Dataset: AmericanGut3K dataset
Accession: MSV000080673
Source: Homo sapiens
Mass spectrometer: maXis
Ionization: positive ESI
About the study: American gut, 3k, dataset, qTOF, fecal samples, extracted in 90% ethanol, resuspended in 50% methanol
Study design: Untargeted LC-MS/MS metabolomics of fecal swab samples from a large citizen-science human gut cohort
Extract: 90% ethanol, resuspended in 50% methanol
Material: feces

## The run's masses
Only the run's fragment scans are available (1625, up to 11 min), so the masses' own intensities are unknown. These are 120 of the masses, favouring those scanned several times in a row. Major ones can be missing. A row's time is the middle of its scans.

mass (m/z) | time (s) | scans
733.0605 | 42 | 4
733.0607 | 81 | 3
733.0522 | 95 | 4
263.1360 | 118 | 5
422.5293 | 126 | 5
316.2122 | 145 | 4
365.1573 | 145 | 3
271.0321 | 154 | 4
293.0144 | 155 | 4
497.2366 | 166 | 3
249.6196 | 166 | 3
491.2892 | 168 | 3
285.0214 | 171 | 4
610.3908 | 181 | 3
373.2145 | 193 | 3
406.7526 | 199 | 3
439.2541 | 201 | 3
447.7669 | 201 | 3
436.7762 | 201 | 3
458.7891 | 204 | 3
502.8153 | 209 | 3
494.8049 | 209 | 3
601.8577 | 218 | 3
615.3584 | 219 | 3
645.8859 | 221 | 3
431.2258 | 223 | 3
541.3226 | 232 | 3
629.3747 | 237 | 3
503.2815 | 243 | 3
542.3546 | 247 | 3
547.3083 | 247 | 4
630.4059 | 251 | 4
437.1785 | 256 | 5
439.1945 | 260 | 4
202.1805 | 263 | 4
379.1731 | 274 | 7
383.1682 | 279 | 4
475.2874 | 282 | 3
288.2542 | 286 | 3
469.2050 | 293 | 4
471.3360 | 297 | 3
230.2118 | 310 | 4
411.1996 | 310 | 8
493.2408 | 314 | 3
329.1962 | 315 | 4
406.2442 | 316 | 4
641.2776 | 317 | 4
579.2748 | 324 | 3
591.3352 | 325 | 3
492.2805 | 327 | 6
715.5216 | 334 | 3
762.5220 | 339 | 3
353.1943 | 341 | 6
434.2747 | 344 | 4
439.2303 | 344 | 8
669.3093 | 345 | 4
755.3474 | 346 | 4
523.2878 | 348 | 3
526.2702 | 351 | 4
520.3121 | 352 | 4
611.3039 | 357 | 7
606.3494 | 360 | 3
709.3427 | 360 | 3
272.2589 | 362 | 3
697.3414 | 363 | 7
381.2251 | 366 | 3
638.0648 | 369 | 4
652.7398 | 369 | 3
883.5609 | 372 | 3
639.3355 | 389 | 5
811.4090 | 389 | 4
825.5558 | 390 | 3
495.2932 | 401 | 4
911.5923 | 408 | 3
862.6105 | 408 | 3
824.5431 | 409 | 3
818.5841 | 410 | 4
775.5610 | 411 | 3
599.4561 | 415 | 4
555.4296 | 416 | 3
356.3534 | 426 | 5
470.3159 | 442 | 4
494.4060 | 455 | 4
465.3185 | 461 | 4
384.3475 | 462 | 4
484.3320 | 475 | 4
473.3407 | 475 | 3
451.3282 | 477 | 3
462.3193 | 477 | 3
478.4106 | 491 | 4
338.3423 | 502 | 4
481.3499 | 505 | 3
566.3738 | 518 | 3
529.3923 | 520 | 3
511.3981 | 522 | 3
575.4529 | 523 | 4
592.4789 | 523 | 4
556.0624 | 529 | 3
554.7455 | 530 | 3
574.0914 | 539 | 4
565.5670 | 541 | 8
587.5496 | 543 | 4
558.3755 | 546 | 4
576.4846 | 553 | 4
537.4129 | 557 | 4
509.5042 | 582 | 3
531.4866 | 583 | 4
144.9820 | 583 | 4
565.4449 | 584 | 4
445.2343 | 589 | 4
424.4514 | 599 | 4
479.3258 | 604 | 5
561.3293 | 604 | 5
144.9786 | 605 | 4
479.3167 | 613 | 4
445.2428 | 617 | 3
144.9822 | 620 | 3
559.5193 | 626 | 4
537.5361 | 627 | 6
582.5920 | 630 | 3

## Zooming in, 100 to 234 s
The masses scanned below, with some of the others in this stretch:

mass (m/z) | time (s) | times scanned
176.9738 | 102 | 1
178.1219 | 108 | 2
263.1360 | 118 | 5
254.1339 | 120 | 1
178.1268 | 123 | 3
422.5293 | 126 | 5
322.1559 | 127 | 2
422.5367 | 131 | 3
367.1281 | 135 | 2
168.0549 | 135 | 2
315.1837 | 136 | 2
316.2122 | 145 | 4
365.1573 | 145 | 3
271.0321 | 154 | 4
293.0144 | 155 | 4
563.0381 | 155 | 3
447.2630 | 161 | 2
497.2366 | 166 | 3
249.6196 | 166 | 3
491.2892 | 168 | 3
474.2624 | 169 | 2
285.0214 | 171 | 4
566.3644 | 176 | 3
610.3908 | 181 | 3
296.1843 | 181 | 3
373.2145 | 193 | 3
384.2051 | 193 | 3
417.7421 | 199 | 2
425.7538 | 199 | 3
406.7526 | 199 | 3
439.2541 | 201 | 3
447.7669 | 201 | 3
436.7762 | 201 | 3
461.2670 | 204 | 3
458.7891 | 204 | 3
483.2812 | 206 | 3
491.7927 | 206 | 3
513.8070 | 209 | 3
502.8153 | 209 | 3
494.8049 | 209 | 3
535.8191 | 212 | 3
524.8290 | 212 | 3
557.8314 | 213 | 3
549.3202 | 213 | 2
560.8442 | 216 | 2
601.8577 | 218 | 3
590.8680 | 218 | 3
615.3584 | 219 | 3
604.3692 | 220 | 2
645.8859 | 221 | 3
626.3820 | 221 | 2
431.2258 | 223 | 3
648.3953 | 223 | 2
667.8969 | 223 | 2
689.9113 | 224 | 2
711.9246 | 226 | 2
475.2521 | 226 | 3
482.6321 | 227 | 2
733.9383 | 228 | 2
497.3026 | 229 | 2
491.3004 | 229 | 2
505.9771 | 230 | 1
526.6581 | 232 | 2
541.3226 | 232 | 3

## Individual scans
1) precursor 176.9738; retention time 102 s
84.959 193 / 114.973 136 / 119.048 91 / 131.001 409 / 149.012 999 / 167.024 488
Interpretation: Probably not a sample metabolite as such: calcium adduct ion, CaC3H6N2O2Cl+.

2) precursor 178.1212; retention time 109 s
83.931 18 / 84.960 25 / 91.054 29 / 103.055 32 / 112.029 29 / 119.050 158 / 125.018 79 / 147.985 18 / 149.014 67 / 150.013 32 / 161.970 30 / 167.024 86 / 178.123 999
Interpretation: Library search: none. Formula: undetermined. Low-mass fragments fit 91.054 C7H7+.

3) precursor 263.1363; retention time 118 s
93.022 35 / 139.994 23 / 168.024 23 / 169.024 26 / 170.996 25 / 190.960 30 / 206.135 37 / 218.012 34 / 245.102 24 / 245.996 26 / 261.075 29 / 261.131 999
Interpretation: Ion formula probably C12H20N2NaO3+. This ion alone may not settle the call.

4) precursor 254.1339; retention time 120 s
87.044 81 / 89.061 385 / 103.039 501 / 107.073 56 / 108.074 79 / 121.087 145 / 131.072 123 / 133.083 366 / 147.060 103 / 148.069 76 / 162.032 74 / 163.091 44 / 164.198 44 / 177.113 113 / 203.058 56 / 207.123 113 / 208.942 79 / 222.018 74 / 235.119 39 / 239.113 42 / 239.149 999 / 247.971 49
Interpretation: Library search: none. Formula: undetermined. Low-mass fragments fit 103.039 C4H7O3+, 87.044 C4H7O2+.

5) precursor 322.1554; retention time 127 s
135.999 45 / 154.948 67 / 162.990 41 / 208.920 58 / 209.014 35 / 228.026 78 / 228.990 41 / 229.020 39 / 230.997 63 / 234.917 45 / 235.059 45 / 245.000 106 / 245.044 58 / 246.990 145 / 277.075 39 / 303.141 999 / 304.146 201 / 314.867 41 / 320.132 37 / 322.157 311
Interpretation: Ion formula probably C19H20N3O2+. A better scan would help confirm this.

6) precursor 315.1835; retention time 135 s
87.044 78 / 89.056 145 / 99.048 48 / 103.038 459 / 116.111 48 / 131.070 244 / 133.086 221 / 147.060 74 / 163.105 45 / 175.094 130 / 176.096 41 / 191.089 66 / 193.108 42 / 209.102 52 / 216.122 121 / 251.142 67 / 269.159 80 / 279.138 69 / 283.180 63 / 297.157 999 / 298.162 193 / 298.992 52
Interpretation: Probably not a sample metabolite as such: magnesium adduct ion, MgC15H31O3S+.

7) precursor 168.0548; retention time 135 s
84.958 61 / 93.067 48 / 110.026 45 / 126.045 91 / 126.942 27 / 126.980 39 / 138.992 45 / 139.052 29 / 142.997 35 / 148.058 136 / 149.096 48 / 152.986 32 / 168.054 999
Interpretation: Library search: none. Formula: undetermined. Neutral losses: C2H2O to 126.045.

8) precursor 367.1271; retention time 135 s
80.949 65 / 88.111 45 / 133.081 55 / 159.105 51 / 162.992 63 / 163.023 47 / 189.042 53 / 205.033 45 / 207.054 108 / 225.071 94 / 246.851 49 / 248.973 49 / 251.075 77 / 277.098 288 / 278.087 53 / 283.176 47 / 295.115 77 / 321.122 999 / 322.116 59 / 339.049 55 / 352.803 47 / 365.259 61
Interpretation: Likely formula C20H18N2O5 ([M+H]+, ion C20H19N2O5+). A better scan would help confirm this.
Annotated peaks:
- 207.054 C13H7N2O+ (C7H12O4 lost)
- 277.098 C17H13N2O2+ (C3H6O3 lost)
- 321.122 C19H17N2O3+ (CH2O2 lost)

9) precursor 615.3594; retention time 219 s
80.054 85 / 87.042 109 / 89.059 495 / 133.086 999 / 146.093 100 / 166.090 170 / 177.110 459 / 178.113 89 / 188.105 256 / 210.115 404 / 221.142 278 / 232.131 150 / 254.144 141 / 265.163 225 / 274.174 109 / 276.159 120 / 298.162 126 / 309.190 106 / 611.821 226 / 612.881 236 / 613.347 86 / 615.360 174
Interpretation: Ion formula probably C28H55O14+. This ion alone may not settle the call.

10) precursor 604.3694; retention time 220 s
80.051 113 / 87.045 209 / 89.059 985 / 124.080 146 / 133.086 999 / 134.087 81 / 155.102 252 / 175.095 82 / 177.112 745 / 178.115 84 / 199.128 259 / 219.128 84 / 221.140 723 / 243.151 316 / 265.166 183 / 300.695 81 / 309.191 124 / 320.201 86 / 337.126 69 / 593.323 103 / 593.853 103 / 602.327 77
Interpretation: Ion formula probably C30H54NO11+. A better scan would help confirm this.
Annotated peaks:
- 87.045 C4H7O2+
- 89.059 C4H9O2+
- 133.086 C6H13O3+
- 175.095 C8H15O4+
- 177.112 C8H17O4+
- 221.140 C13H19NO2+•
- 265.166 C15H23NO3+•
- 309.191 C14H29O7+
- 320.201 C22H26NO+

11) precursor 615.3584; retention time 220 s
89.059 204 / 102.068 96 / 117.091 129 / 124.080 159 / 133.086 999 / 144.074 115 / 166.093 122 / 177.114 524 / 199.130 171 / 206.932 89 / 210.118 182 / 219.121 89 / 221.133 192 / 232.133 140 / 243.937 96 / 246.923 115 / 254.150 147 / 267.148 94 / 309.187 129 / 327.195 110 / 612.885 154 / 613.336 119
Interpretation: Ion formula probably C28H55O14+. This ion alone may not settle the call.

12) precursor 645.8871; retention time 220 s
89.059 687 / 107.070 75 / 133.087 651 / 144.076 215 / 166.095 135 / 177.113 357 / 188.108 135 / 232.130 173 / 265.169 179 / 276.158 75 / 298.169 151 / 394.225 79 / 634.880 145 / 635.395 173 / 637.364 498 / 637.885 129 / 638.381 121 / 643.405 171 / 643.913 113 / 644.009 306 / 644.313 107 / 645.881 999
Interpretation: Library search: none. Formula: undetermined. Low-mass fragments fit 107.070 C4H11O3+, 89.059 C4H9O2+.

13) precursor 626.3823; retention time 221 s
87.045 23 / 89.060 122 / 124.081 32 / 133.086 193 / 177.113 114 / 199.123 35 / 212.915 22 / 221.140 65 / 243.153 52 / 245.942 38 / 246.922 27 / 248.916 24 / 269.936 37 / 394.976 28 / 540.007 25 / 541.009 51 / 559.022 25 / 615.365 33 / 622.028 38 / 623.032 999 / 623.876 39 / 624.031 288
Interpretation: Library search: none. Formula: undetermined. Low-mass fragments fit 133.086 C6H13O3+, 89.060 C4H9O2+.

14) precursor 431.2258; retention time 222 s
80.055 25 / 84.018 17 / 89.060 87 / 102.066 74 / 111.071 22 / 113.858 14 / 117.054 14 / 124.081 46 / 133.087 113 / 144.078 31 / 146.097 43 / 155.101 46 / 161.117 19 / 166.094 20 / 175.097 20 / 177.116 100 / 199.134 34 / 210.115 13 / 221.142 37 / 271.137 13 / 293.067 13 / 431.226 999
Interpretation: Ion formula probably C19H36NaO9+. This ion alone may not settle the call.

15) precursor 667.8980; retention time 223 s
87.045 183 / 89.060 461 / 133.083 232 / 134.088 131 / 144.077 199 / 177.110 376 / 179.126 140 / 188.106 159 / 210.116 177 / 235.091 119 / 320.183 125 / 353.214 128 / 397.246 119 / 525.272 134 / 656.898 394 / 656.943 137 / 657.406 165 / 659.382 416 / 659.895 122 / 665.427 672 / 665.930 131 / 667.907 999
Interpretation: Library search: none. Formula: undetermined. Low-mass fragments fit 89.060 C4H9O2+, 87.045 C4H7O2+.

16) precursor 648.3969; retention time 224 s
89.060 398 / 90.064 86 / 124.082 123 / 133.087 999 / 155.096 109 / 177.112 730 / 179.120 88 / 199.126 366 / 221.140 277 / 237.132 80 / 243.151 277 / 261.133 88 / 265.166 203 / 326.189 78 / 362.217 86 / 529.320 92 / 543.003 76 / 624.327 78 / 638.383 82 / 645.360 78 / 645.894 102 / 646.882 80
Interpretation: Ion formula probably C32H58NO12+.

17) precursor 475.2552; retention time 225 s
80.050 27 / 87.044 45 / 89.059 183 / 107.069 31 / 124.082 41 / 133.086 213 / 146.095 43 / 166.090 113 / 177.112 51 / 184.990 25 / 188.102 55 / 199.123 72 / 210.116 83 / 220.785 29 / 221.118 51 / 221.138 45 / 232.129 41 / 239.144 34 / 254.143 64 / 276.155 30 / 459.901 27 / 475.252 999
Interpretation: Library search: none. Formula: undetermined. Low-mass fragments fit 133.086 C6H13O3+, 89.059 C4H9O2+, 87.044 C4H7O2+.

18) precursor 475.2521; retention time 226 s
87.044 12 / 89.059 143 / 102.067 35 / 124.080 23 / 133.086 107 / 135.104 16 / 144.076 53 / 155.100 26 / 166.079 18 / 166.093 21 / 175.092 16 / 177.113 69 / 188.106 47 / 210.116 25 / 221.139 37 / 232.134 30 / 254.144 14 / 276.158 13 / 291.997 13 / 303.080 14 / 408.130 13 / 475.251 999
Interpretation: Ion formula probably C21H40NaO10+. This ion alone may not settle the call.

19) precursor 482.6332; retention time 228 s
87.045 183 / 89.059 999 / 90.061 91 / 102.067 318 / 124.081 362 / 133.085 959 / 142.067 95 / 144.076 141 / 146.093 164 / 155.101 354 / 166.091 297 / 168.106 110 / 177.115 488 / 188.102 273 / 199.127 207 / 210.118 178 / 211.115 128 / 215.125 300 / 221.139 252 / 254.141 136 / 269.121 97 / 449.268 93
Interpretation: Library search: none. Formula: undetermined. Low-mass fragments fit 144.076 C5H10N3O2+, 89.059 C4H9O2+.

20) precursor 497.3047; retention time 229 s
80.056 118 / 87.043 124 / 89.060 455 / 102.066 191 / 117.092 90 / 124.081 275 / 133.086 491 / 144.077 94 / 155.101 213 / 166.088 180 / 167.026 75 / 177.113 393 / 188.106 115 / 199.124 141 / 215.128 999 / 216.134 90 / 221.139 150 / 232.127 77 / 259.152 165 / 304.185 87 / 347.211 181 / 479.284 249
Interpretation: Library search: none. Formula: undetermined. Low-mass fragments fit 133.086 C6H13O3+, 117.092 C6H13O2+, 89.060 C4H9O2+.

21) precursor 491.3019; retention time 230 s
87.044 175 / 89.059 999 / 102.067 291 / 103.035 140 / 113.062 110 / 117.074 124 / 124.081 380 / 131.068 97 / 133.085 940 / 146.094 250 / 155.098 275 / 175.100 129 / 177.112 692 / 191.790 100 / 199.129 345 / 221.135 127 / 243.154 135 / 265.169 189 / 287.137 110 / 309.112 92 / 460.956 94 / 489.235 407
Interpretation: Ion formula probably C28H43O7+. A better scan would help confirm this.
Annotated peaks:
- 87.044 C4H7O2+

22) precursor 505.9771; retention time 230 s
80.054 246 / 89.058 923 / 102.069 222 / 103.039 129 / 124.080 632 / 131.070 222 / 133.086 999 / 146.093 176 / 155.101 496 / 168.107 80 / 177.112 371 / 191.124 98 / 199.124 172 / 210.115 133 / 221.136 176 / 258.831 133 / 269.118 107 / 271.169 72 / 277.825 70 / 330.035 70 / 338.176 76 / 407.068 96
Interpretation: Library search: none. Formula: undetermined. Low-mass fragments fit 133.086 C6H13O3+, 131.070 C6H11O3+, 103.039 C4H7O3+.

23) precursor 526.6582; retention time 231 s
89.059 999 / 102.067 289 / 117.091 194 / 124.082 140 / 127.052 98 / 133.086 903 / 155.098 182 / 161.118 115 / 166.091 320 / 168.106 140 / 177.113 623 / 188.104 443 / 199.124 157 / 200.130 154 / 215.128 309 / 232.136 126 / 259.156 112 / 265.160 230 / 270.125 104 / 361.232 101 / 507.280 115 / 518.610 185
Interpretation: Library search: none. Formula: undetermined. Low-mass fragments fit 133.086 C6H13O3+, 117.091 C6H13O2+, 89.059 C4H9O2+.

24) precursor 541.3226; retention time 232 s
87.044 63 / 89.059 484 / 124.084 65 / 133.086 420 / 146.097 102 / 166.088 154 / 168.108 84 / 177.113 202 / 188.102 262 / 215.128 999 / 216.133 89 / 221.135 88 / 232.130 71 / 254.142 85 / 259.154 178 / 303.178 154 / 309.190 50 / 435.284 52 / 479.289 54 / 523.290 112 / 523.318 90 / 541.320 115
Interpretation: Ion formula probably C25H49O12+.
Annotated peaks:
- 87.044 C4H7O2+
- 89.059 C4H9O2+
- 133.086 C6H13O3+
- 177.113 C8H17O4+
- 215.128 C11H19O4+
- 259.154 C13H23O5+
- 303.178 C15H27O6+
- 309.190 C14H29O7+
- 541.320 precursor
Candidates for C25H48O12 [M+H]+, with the chance of each:
- O=C(O)CCCCCCCC(=O)OCCOCCOCCOCCOCCOCCOCCOCCO (in silico), p=17%
- not listed, p=83%

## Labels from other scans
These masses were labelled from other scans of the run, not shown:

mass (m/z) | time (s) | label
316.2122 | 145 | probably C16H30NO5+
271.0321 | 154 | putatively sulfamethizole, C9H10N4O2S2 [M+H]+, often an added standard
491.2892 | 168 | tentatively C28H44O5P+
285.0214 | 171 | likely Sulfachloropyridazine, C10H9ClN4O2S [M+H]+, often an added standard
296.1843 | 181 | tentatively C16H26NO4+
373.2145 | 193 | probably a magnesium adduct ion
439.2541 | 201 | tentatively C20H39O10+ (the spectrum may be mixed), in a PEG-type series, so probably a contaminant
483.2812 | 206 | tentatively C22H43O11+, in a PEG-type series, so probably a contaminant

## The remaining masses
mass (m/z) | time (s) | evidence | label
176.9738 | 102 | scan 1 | probably a calcium adduct ion
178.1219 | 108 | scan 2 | unknown
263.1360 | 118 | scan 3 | tentatively C12H20N2NaO3+
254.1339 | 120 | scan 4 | unknown
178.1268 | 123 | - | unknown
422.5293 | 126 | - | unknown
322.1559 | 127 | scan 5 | tentatively C19H20N3O2+
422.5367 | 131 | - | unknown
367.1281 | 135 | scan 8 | probably C20H18N2O5 [M+H]+
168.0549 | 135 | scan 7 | unknown
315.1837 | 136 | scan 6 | probably a magnesium adduct ion
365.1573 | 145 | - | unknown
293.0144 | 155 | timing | probably [M+Na]+ of the molecule that gives 271.0321 (putatively sulfamethizole), often an added standard
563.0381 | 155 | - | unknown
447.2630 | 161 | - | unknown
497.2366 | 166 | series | probably an ethoxylated polymer, one of a series with steps of C2H4O
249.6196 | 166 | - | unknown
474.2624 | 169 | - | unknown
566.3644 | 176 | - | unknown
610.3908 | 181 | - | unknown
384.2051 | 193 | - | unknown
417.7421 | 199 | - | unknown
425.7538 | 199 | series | probably an ethoxylated polymer, one of a series with steps of C2H4O
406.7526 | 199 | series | probably an ethoxylated polymer, one of a series with steps of C2H4O
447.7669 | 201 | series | probably an ethoxylated polymer, one of a series with steps of C2H4O
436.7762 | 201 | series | probably an ethoxylated polymer, one of a series with steps of C2H4O
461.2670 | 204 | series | probably an ethoxylated polymer, one of a series with steps of C2H4O
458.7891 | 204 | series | probably an ethoxylated polymer, one of a series with steps of C2H4O
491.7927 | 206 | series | probably an ethoxylated polymer, one of a series with steps of C2H4O
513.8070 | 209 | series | probably an ethoxylated polymer, one of a series with steps of C2H4O
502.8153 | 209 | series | probably an ethoxylated polymer, one of a series with steps of C2H4O
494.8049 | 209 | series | probably an ethoxylated polymer, one of a series with steps of C2H4O
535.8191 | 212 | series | probably an ethoxylated polymer, one of a series with steps of C2H4O
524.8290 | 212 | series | probably an ethoxylated polymer, one of a series with steps of C2H4O
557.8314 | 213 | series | probably an ethoxylated polymer, one of a series with steps of C2H4O
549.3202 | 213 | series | probably an ethoxylated polymer, one of a series with steps of C2H4O
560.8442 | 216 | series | probably an ethoxylated polymer, one of a series with steps of C2H4O
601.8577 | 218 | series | probably an ethoxylated polymer, one of a series with steps of C2H4O
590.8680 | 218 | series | probably an ethoxylated polymer, one of a series with steps of C2H4O
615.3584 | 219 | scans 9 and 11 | tentatively C28H55O14+, in a PEG-type series, so probably a contaminant
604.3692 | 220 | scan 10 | tentatively C30H54NO11+, in a PEG-type series, so probably a contaminant
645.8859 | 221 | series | probably an ethoxylated polymer, one of a series with steps of C2H4O
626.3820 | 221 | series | probably an ethoxylated polymer, one of a series with steps of C2H4O
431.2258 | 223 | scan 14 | tentatively C19H36NaO9+
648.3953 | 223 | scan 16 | tentatively C32H58NO12+, in a PEG-type series, so probably a contaminant
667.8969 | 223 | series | probably an ethoxylated polymer, one of a series with steps of C2H4O
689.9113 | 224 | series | probably an ethoxylated polymer, one of a series with steps of C2H4O
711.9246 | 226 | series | probably an ethoxylated polymer, one of a series with steps of C2H4O
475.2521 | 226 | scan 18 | tentatively C21H40NaO10+
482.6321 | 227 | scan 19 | unknown
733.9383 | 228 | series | probably an ethoxylated polymer, one of a series with steps of C2H4O
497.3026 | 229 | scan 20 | unknown
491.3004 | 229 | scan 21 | tentatively C28H43O7+, in a PEG-type series, so probably a contaminant
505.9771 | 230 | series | probably an ethoxylated polymer, one of a series with steps of C2H4O
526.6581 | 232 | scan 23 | unknown
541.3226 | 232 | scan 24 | tentatively C25H49O12+, in a PEG-type series, so probably a contaminant

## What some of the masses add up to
- At 154 s, 2 masses probably come from one molecule, putatively sulfamethizole (C9H10N4O2S2), often an added standard: 271.0321 [M+H]+ and 293.0144 [M+Na]+.